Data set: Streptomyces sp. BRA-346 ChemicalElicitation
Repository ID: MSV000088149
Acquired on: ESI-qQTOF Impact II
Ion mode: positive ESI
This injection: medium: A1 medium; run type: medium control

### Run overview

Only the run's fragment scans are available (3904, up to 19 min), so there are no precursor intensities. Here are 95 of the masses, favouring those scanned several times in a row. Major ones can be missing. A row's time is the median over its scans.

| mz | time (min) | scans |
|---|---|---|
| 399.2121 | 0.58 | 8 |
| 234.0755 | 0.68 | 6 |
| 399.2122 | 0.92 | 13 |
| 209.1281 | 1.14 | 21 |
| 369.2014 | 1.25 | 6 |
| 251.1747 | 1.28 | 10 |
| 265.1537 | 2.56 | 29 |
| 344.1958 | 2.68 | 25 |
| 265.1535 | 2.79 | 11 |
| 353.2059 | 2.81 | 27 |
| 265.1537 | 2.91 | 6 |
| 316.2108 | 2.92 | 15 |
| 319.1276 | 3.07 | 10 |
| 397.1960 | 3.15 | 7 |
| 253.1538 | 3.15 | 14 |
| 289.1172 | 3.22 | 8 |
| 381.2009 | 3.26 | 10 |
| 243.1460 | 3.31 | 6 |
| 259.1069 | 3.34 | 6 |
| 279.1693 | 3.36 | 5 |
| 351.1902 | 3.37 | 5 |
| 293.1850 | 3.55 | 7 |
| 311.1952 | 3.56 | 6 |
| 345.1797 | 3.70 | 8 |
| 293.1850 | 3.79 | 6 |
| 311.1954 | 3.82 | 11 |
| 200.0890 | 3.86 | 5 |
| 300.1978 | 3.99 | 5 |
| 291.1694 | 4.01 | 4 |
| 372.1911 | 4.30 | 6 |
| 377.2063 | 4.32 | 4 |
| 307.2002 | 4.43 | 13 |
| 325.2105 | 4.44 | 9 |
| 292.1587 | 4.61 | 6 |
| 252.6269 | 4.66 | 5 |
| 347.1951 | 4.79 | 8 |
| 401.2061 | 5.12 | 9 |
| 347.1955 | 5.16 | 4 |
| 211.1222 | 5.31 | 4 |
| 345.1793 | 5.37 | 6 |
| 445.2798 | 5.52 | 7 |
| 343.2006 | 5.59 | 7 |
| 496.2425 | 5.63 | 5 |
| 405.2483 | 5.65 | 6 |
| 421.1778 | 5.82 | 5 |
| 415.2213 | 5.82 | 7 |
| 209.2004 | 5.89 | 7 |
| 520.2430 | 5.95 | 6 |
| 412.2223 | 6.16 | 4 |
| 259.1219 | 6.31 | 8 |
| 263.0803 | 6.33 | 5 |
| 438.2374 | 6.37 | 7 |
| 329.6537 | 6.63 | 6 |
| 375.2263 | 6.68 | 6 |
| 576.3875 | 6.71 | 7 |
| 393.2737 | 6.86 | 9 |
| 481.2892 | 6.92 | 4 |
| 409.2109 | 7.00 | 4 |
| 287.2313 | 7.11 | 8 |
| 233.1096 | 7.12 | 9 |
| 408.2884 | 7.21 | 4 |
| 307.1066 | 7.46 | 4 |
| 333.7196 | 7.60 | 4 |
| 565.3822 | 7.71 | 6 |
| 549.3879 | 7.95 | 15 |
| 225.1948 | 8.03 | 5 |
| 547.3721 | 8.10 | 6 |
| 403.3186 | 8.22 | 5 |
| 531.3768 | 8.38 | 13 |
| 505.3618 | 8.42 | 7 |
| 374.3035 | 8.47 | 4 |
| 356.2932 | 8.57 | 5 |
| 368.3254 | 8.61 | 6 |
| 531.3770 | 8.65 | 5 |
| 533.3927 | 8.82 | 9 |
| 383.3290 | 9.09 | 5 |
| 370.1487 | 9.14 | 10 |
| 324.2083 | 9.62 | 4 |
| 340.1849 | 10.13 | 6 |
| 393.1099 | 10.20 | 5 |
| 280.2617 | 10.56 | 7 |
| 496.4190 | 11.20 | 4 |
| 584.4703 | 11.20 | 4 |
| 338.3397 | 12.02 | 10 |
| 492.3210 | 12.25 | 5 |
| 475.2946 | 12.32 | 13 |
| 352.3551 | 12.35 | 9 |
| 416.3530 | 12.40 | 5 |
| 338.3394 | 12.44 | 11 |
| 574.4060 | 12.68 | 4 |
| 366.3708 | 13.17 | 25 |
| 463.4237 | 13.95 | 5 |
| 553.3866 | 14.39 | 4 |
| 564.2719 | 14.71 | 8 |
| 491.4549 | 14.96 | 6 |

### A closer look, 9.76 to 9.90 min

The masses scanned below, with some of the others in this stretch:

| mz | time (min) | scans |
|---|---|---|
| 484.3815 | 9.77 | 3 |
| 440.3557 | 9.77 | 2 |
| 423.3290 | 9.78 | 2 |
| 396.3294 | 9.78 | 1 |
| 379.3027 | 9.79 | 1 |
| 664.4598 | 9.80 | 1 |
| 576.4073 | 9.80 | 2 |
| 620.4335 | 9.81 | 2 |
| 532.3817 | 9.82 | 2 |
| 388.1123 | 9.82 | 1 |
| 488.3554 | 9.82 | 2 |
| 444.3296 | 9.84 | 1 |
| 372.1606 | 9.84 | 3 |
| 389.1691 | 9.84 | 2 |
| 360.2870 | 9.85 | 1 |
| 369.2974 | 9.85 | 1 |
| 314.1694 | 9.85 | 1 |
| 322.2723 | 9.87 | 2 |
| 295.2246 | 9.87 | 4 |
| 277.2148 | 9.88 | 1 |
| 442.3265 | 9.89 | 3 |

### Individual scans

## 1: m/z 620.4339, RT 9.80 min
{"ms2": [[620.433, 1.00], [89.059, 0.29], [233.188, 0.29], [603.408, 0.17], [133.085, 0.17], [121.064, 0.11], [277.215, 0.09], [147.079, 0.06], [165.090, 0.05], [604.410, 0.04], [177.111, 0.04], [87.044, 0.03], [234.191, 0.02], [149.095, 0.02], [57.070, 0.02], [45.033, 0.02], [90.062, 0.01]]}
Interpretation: Tentatively Igepal CA, CC(C)(C)CC(C)(C)c1ccc(OCCOCCOCCOCCOCCOCCOCCOCCOCCO)cc1 (C32H58O10, [M+NH4]+). (p = 0.58). Class: Benzene and substituted derivatives.
Ranked candidates for C32H58O10 [M+NH4]+:
  Igepal CA, CC(C)(C)CC(C)(C)c1ccc(OCCOCCOCCOCCOCCOCCOCCOCCOCCO)cc1 (0.58)
  CCCCCCCCc1ccc(OCCOCCOCCOCCOCCOCCOCCOCCOCCO)cc1 (0.13)
  not listed (0.29)
Fragment ions:
  45.033: C2H5O+
  57.070: C4H9+
  87.044: C4H7O2+
  89.059: C4H9O2+
  121.064: C8H9O+
  133.085: C6H13O3+
  147.079: C10H11O+
  149.095: C10H13O+
  165.090: C10H13O2+
  177.111: C8H17O4+
  233.188: C16H25O+
  277.215: C18H29O2+
  603.408: C32H59O10+ loss of NH3
  620.433: precursor

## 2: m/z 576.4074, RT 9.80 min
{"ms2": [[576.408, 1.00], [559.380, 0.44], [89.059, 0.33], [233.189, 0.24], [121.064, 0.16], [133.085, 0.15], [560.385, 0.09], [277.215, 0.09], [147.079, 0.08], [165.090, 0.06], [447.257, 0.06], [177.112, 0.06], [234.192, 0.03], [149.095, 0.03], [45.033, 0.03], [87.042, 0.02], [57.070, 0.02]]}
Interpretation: Likely Anapoe-X-114, CC(C)(C)CC(C)(C)c1ccc(OCCOCCOCCOCCOCCOCCOCCOCCO)cc1 (C30H54O9, [M+NH4]+). (p = 0.74). Class: Benzene and substituted derivatives.
Ranked candidates for C30H54O9 [M+NH4]+:
  Anapoe-X-114, CC(C)(C)CC(C)(C)c1ccc(OCCOCCOCCOCCOCCOCCOCCOCCO)cc1 (0.74)
  CCCCCCCCc1ccc(OCCOCCOCCOCCOCCOCCOCCOCCO)cc1 (0.04)
  not listed (0.22)
Fragment ions:
  45.033: C2H5O+
  57.070: C4H9+ from *C(C)(C)C
  87.042: C4H7O2+
  89.059: C4H9O2+ from *CCOCCO
  121.064: C8H9O+
  133.085: C6H13O3+ from *CCOCCOCCO
  147.079: C10H11O+
  149.095: C10H13O+
  165.090: C10H13O2+
  177.112: C8H17O4+ from *CCOCCOCCOCCO
  233.189: C16H25O+ from *CCOc1ccc(C(C)(C)CC(C)(C)C)cc1
  277.215: C18H29O2+ from *CCOCCOc1ccc(C(C)(C)CC(C)(C)C)cc1
  447.257: C22H39O9+ from *c1ccc(OCCOCCOCCOCCOCCOCCOCCOCCO)cc1
  559.380: C30H55O9+ loss of NH3
  576.408: precursor

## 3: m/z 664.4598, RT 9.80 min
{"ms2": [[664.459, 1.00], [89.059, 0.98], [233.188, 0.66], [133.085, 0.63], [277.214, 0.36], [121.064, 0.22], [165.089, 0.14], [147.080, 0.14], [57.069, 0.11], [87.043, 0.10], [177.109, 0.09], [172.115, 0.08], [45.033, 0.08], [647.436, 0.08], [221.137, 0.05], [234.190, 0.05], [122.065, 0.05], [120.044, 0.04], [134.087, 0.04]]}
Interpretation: Ion C34H66NO11+, likely [M+NH4]+ of C34H62O11; structure open. (p = 0.96).
Ranked candidates for C34H62O11 [M+NH4]+:
  Oxtoxynol-10, CC(C)(C)CC(C)(C)c1ccc(OCCOCCOCCOCCOCCOCCOCCOCCOCCOCCO)cc1 (0.48)
  CCCCCCCCc1ccc(OCCOCCOCCOCCOCCOCCOCCOCCOCCOCCO)cc1 (0.10)
  not listed (0.42)
Fragment ions:
  45.033: C2H5O+
  57.069: C4H9+
  87.043: C4H7O2+
  89.059: C4H9O2+
  121.064: C8H9O+
  133.085: C6H13O3+
  147.080: C10H11O+
  165.089: C10H13O2+
  221.137: C10H21O5+
  233.188: C16H25O+
  277.214: C18H29O2+
  647.436: C34H63O11+ loss of NH3
  664.459: precursor

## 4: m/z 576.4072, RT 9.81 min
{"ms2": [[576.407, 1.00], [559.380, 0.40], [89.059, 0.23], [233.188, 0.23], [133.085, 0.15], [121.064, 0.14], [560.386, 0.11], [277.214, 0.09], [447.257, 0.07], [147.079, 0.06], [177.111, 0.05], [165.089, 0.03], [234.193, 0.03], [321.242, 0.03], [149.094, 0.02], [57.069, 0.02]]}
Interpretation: Likely Anapoe-X-114, CC(C)(C)CC(C)(C)c1ccc(OCCOCCOCCOCCOCCOCCOCCOCCO)cc1 (C30H54O9, [M+NH4]+). (p = 0.74). Class: Benzene and substituted derivatives.
Ranked candidates for C30H54O9 [M+NH4]+:
  Anapoe-X-114, CC(C)(C)CC(C)(C)c1ccc(OCCOCCOCCOCCOCCOCCOCCOCCO)cc1 (0.74)
  CCCCCCCCc1ccc(OCCOCCOCCOCCOCCOCCOCCOCCO)cc1 (0.04)
  not listed (0.22)
Fragment ions:
  57.069: C4H9+ from *C(C)(C)C
  89.059: C4H9O2+ from *CCOCCO
  121.064: C8H9O+
  133.085: C6H13O3+ from *CCOCCOCCO
  147.079: C10H11O+
  165.089: C10H13O2+
  177.111: C8H17O4+ from *CCOCCOCCOCCO
  233.188: C16H25O+ from *CCOc1ccc(C(C)(C)CC(C)(C)C)cc1
  277.214: C18H29O2+ from *CCOCCOc1ccc(C(C)(C)CC(C)(C)C)cc1
  447.257: C22H39O9+ from *c1ccc(OCCOCCOCCOCCOCCOCCOCCOCCO)cc1
  559.380: C30H55O9+ loss of NH3
  576.407: precursor

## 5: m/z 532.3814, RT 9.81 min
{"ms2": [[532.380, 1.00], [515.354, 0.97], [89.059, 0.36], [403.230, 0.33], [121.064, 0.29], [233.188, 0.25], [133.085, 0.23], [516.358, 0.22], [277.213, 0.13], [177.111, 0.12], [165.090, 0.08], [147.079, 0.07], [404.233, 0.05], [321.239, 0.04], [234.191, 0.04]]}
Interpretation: Likely CC(C)(C)CC(C)(C)c1ccc(OCCOCCOCCOCCOCCOCCOCCO)cc1 (C28H50O8, [M+NH4]+). (p = 0.76). Class: Benzene and substituted derivatives.
Ranked candidates for C28H50O8 [M+NH4]+:
  CC(C)(C)CC(C)(C)c1ccc(OCCOCCOCCOCCOCCOCCOCCO)cc1 (0.76)
  CCCCCC(C)(C)c1ccc(OCCOCCOCCOCCOCCOCCOCCO)cc1 (0.04)
  not listed (0.20)
Fragment ions:
  121.064: C8H9O+
  147.079: C10H11O+
  165.090: C10H13O2+
  233.188: C16H25O+ from *CCOc1ccc(C(C)(C)CC(C)(C)C)cc1
  277.213: C18H29O2+ from *CCOCCOc1ccc(C(C)(C)CC(C)(C)C)cc1
  403.230: C20H35O8+ from *c1ccc(OCCOCCOCCOCCOCCOCCOCCO)cc1
  515.354: C28H51O8+ loss of NH3
  532.380: precursor

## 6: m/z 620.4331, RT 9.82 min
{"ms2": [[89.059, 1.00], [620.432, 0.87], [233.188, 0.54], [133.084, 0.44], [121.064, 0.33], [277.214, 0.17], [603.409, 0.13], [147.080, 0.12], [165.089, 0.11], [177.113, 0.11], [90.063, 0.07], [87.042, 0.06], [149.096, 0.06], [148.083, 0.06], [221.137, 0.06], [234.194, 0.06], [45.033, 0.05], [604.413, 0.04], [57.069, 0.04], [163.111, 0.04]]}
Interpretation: Tentatively Igepal CA, CC(C)(C)CC(C)(C)c1ccc(OCCOCCOCCOCCOCCOCCOCCOCCOCCO)cc1 (C32H58O10, [M+NH4]+). (p = 0.55). Class: Benzene and substituted derivatives.
Ranked candidates for C32H58O10 [M+NH4]+:
  Igepal CA, CC(C)(C)CC(C)(C)c1ccc(OCCOCCOCCOCCOCCOCCOCCOCCOCCO)cc1 (0.55)
  CCCCCCCCc1ccc(OCCOCCOCCOCCOCCOCCOCCOCCOCCO)cc1 (0.13)
  not listed (0.32)
Fragment ions:
  45.033: C2H5O+
  57.069: C4H9+
  89.059: C4H9O2+
  121.064: C8H9O+
  133.084: C6H13O3+
  147.080: C10H11O+
  149.096: C10H13O+
  163.111: C11H15O+
  165.089: C10H13O2+
  221.137: C10H21O5+
  233.188: C16H25O+
  277.214: C18H29O2+
  603.409: C32H59O10+ loss of NH3
  620.432: precursor

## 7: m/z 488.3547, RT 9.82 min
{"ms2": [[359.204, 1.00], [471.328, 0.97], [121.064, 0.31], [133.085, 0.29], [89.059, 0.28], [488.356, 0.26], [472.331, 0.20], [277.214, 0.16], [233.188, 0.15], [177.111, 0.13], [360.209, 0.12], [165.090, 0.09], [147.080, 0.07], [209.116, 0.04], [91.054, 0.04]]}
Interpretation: Likely CC(C)(C)CC(C)(C)c1ccc(OCCOCCOCCOCCOCCOCCO)cc1 (C26H46O7, [M+NH4]+). (p = 0.76). Class: Benzene and substituted derivatives.
Ranked candidates for C26H46O7 [M+NH4]+:
  CC(C)(C)CC(C)(C)c1ccc(OCCOCCOCCOCCOCCOCCO)cc1 (0.76)
  not listed (0.24)
Fragment ions:
  91.054: C7H7+
  121.064: C8H9O+
  147.080: C10H11O+
  165.090: C10H13O2+
  209.116: C12H17O3+
  233.188: C16H25O+ from *CCOc1ccc(C(C)(C)CC(C)(C)C)cc1
  359.204: C18H31O7+ from *c1ccc(OCCOCCOCCOCCOCCOCCO)cc1
  471.328: C26H47O7+ loss of NH3
  488.356: precursor

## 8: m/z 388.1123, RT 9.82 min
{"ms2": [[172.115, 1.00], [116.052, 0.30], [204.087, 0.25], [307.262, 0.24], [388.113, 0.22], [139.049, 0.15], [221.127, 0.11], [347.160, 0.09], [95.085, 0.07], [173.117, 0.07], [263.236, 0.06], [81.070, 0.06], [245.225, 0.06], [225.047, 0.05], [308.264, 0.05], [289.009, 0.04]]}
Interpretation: Best formula C16H19F2N3O4S as [M+H]+; not identified further.
Fragment ions:
  81.070: C6H9+
  95.085: C7H11+
  116.052: C5H10NS+
  139.049: C6H7N2O2+
  172.115: C9H18NS+
  289.009: C10H7F2N2O4S+ loss of C6H13N
  388.113: precursor

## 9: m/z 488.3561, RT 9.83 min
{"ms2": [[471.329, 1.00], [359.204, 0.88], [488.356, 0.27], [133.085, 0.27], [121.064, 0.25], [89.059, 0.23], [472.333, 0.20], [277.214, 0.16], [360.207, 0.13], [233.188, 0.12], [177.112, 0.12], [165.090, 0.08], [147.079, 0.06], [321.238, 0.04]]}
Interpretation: Likely CC(C)(C)CC(C)(C)c1ccc(OCCOCCOCCOCCOCCOCCO)cc1 (C26H46O7, [M+NH4]+). (p = 0.77). Class: Benzene and substituted derivatives.
Ranked candidates for C26H46O7 [M+NH4]+:
  CC(C)(C)CC(C)(C)c1ccc(OCCOCCOCCOCCOCCOCCO)cc1 (0.77)
  not listed (0.23)
Fragment ions:
  121.064: C8H9O+
  147.079: C10H11O+
  165.090: C10H13O2+
  233.188: C16H25O+ from *CCOc1ccc(C(C)(C)CC(C)(C)C)cc1
  359.204: C18H31O7+ from *c1ccc(OCCOCCOCCOCCOCCOCCO)cc1
  471.329: C26H47O7+ loss of NH3
  488.356: precursor

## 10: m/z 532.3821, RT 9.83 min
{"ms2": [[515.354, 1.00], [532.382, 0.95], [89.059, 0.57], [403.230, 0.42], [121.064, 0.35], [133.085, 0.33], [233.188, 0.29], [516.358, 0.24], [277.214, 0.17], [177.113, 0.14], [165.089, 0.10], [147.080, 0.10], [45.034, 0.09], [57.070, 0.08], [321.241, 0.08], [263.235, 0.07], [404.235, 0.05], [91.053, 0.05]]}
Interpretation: Likely CC(C)(C)CC(C)(C)c1ccc(OCCOCCOCCOCCOCCOCCOCCO)cc1 (C28H50O8, [M+NH4]+). (p = 0.75). Class: Benzene and substituted derivatives.
Ranked candidates for C28H50O8 [M+NH4]+:
  CC(C)(C)CC(C)(C)c1ccc(OCCOCCOCCOCCOCCOCCOCCO)cc1 (0.75)
  CCCCCC(C)(C)c1ccc(OCCOCCOCCOCCOCCOCCOCCO)cc1 (0.04)
  not listed (0.21)
Fragment ions:
  45.034: C2H5O+
  57.070: C4H9+ from *C(C)(C)C
  91.053: C7H7+
  121.064: C8H9O+
  147.080: C10H11O+
  165.089: C10H13O2+
  233.188: C16H25O+ from *CCOc1ccc(C(C)(C)CC(C)(C)C)cc1
  263.235: C18H31O+
  277.214: C18H29O2+ from *CCOCCOc1ccc(C(C)(C)CC(C)(C)C)cc1
  403.230: C20H35O8+ from *c1ccc(OCCOCCOCCOCCOCCOCCOCCO)cc1
  515.354: C28H51O8+ loss of NH3
  532.382: precursor

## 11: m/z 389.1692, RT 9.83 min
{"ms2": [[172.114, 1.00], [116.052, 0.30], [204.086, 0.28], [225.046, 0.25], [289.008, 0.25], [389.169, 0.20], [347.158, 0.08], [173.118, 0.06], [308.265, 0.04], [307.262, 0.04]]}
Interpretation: Tentative formulas, best first: C21H29N2OS2+, score 0.24.

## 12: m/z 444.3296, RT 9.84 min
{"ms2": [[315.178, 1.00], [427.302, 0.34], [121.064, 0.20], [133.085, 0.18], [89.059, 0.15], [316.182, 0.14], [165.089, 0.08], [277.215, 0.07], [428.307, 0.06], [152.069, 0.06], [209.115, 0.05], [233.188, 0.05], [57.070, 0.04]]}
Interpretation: Likely CC(C)(C)CC(C)(C)c1ccc(OCCOCCOCCOCCOCCO)cc1 (C24H42O6, [M+NH4]+). (p = 0.71).
Ranked candidates for C24H42O6 [M+NH4]+:
  CC(C)(C)CC(C)(C)c1ccc(OCCOCCOCCOCCOCCO)cc1 (0.71)
  not listed (0.29)
Fragment ions:
  57.070: C4H9+ from *C(C)(C)C
  121.064: C8H9O+
  152.069: C8H10NO2+
  165.089: C10H13O2+
  209.115: C12H17O3+
  233.188: C16H25O+ from *CCOc1ccc(C(C)(C)CC(C)(C)C)cc1
  315.178: C16H27O6+ from *c1ccc(OCCOCCOCCOCCOCCO)cc1
  427.302: C24H43O6+ loss of NH3

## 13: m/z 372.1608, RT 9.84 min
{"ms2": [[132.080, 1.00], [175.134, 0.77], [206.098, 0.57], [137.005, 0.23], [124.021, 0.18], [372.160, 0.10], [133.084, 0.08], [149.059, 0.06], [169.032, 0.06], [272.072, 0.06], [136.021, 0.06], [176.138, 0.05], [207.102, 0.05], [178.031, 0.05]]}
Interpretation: Ion C21H26NO3S+, likely [M+H]+ of C21H25NO3S; structure open. (p = 0.86).
Fragment ions:
  124.021: C6H6NS+
  132.080: C9H10N+
  136.021: C7H6NS+
  137.005: C7H5OS+
  149.059: C9H9O2+
  169.032: C8H9O2S+
  178.031: C9H8NOS+
  206.098: C12H16NS+
  272.072: C15H14NO2S+
  372.160: precursor

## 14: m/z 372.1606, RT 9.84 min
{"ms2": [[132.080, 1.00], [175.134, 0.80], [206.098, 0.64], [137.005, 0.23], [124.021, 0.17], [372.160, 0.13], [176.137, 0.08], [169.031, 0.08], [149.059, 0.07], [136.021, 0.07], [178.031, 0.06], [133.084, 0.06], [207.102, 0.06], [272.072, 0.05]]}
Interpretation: Ion C21H26NO3S+, likely [M+H]+ of C21H25NO3S; structure open. (p = 0.86).
Fragment ions:
  124.021: C6H6NS+
  132.080: C9H10N+
  136.021: C7H6NS+
  137.005: C7H5OS+
  149.059: C9H9O2+
  169.031: C8H9O2S+
  178.031: C9H8NOS+
  206.098: C12H16NS+
  272.072: C15H14NO2S+
  372.160: precursor

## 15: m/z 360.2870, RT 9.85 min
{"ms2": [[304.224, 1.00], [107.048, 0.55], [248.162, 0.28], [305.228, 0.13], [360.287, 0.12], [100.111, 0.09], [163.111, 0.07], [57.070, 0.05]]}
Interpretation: Likely CC(C)(C)c1cc(CCC(=O)NC2CCCCC2)cc(C(C)(C)C)c1O (C23H37NO2, [M+H]+). (p = 0.71). Class: Benzene and substituted derivatives.
Ranked candidates for C23H37NO2 [M+H]+:
  CC(C)(C)c1cc(CCC(=O)NC2CCCCC2)cc(C(C)(C)C)c1O (0.71)
  not listed (0.29)
Fragment ions:
  57.070: C4H9+ from *C(C)(C)C
  100.111: C6H14N+ from *NC1CCCCC1
  107.048: C7H7O+ hydroxybenzyl
  163.111: C11H15O+
  248.162: C15H22NO2+
  304.224: C19H30NO2+ from *c1cc(CCC(=O)NC2CCCCC2)cc(C(C)(C)C)c1O
  360.287: precursor

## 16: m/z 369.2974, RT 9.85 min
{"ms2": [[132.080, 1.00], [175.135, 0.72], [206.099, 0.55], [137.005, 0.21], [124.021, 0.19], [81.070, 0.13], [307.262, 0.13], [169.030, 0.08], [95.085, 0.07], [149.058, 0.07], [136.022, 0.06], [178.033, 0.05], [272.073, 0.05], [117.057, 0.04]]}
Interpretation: Low-mass fragments fit 132.080 C9H10N+, 95.085 C7H11+, 81.070 C6H9+.

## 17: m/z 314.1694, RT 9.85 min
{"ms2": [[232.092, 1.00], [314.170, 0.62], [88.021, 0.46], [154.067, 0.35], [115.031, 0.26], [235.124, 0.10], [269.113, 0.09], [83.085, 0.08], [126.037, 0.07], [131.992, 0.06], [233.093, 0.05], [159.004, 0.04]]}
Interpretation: Low-mass fragments fit 83.085 C6H11+. Tentative formulas, best first: C15H28N3S2+, score 0.23.

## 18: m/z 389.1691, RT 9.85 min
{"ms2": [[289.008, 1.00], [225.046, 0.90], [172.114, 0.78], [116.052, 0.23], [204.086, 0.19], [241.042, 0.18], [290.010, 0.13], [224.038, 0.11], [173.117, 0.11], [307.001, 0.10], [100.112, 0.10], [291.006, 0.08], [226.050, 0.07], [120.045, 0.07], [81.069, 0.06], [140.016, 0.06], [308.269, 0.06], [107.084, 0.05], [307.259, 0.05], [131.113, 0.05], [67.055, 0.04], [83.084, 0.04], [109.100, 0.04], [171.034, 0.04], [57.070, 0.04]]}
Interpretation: Low-mass fragments fit 100.112 C6H14N+, 81.069 C6H9+.

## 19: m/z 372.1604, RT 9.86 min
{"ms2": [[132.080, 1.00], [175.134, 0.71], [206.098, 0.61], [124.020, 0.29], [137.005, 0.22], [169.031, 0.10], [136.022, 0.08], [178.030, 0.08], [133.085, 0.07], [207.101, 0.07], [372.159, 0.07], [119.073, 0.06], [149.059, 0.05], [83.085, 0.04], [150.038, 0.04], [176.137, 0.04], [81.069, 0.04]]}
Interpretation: Ion C21H26NO3S+, likely [M+H]+ of C21H25NO3S; structure open. (p = 0.86).
Fragment ions:
  81.069: C6H9+
  83.085: C6H11+
  124.020: C6H6NS+
  132.080: C9H10N+
  136.022: C7H6NS+
  137.005: C7H5OS+
  149.059: C9H9O2+
  169.031: C8H9O2S+
  178.030: C9H8NOS+
  206.098: C12H16NS+
  372.159: precursor

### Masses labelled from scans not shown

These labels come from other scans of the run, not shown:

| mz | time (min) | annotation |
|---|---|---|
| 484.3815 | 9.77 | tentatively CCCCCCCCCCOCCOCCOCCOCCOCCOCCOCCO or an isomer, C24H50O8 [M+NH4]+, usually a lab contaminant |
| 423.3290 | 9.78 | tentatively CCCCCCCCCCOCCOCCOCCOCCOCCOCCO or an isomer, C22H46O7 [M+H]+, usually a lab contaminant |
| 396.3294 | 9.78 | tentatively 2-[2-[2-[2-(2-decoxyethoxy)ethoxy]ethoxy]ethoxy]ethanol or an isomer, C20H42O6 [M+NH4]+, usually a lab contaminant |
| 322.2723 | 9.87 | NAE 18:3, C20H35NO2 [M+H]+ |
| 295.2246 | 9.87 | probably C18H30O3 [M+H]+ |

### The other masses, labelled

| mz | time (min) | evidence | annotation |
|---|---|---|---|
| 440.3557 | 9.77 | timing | probably [M+NH4]+ of the molecule that gives 423.3290 (tentatively CCCCCCCCCCOCCOCCOCCOCCOCCOCCO or an isomer), usually a lab contaminant |
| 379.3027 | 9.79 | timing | probably [M+H]+ of the molecule that gives 396.3294 (C20H42O6), usually a lab contaminant |
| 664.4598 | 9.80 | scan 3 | probably C34H62O11 [M+NH4]+, in a PEG-type series, so probably a contaminant |
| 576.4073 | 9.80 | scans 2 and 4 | likely Anapoe-X-114, C30H54O9 [M+NH4]+, usually a lab contaminant |
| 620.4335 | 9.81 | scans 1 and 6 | tentatively Igepal CA, C32H58O10 [M+NH4]+, usually a lab contaminant |
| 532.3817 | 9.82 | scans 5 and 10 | likely CC(C)(C)CC(C)(C)c1ccc(OCCOCCOCCOCCOCCOCCOCCO)cc1, C28H50O8 [M+NH4]+, usually a lab contaminant |
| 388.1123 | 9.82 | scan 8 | probably C16H19F2N3O4S [M+H]+ |
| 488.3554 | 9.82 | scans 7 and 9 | likely CC(C)(C)CC(C)(C)c1ccc(OCCOCCOCCOCCOCCOCCO)cc1, C26H46O7 [M+NH4]+, usually a lab contaminant |
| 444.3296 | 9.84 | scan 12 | likely CC(C)(C)CC(C)(C)c1ccc(OCCOCCOCCOCCOCCO)cc1, C24H42O6 [M+NH4]+, usually a lab contaminant |
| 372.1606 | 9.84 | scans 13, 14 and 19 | probably C21H25NO3S [M+H]+ |
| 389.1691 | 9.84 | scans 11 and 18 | unlabelled |
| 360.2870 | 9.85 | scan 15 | likely CC(C)(C)c1cc(CCC(=O)NC2CCCCC2)cc(C(C)(C)C)c1O, C23H37NO2 [M+H]+, usually a lab contaminant |
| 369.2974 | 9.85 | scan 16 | unlabelled |
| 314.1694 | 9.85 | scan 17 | unlabelled |
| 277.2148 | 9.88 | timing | probably [M+H-H2O]+ of the molecule that gives 295.2246 (C18H30O3) |
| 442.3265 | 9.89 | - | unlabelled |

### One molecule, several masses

- At 9.78 min, 2 masses probably come from one molecule, tentatively CCCCCCCCCCOCCOCCOCCOCCOCCOCCO or an isomer (C22H46O7), usually a lab contaminant: 423.3290 [M+H]+ and 440.3557 [M+NH4]+.
- At 9.78 min, 2 masses probably come from one molecule, tentatively 2-[2-[2-[2-(2-decoxyethoxy)ethoxy]ethoxy]ethoxy]ethanol or an isomer (C20H42O6), usually a lab contaminant: 396.3294 [M+NH4]+ and 379.3027 [M+H]+.
- At 9.87 min, 2 masses probably come from one molecule, C18H30O3: 295.2246 [M+H]+ and 277.2148 [M+H-H2O]+.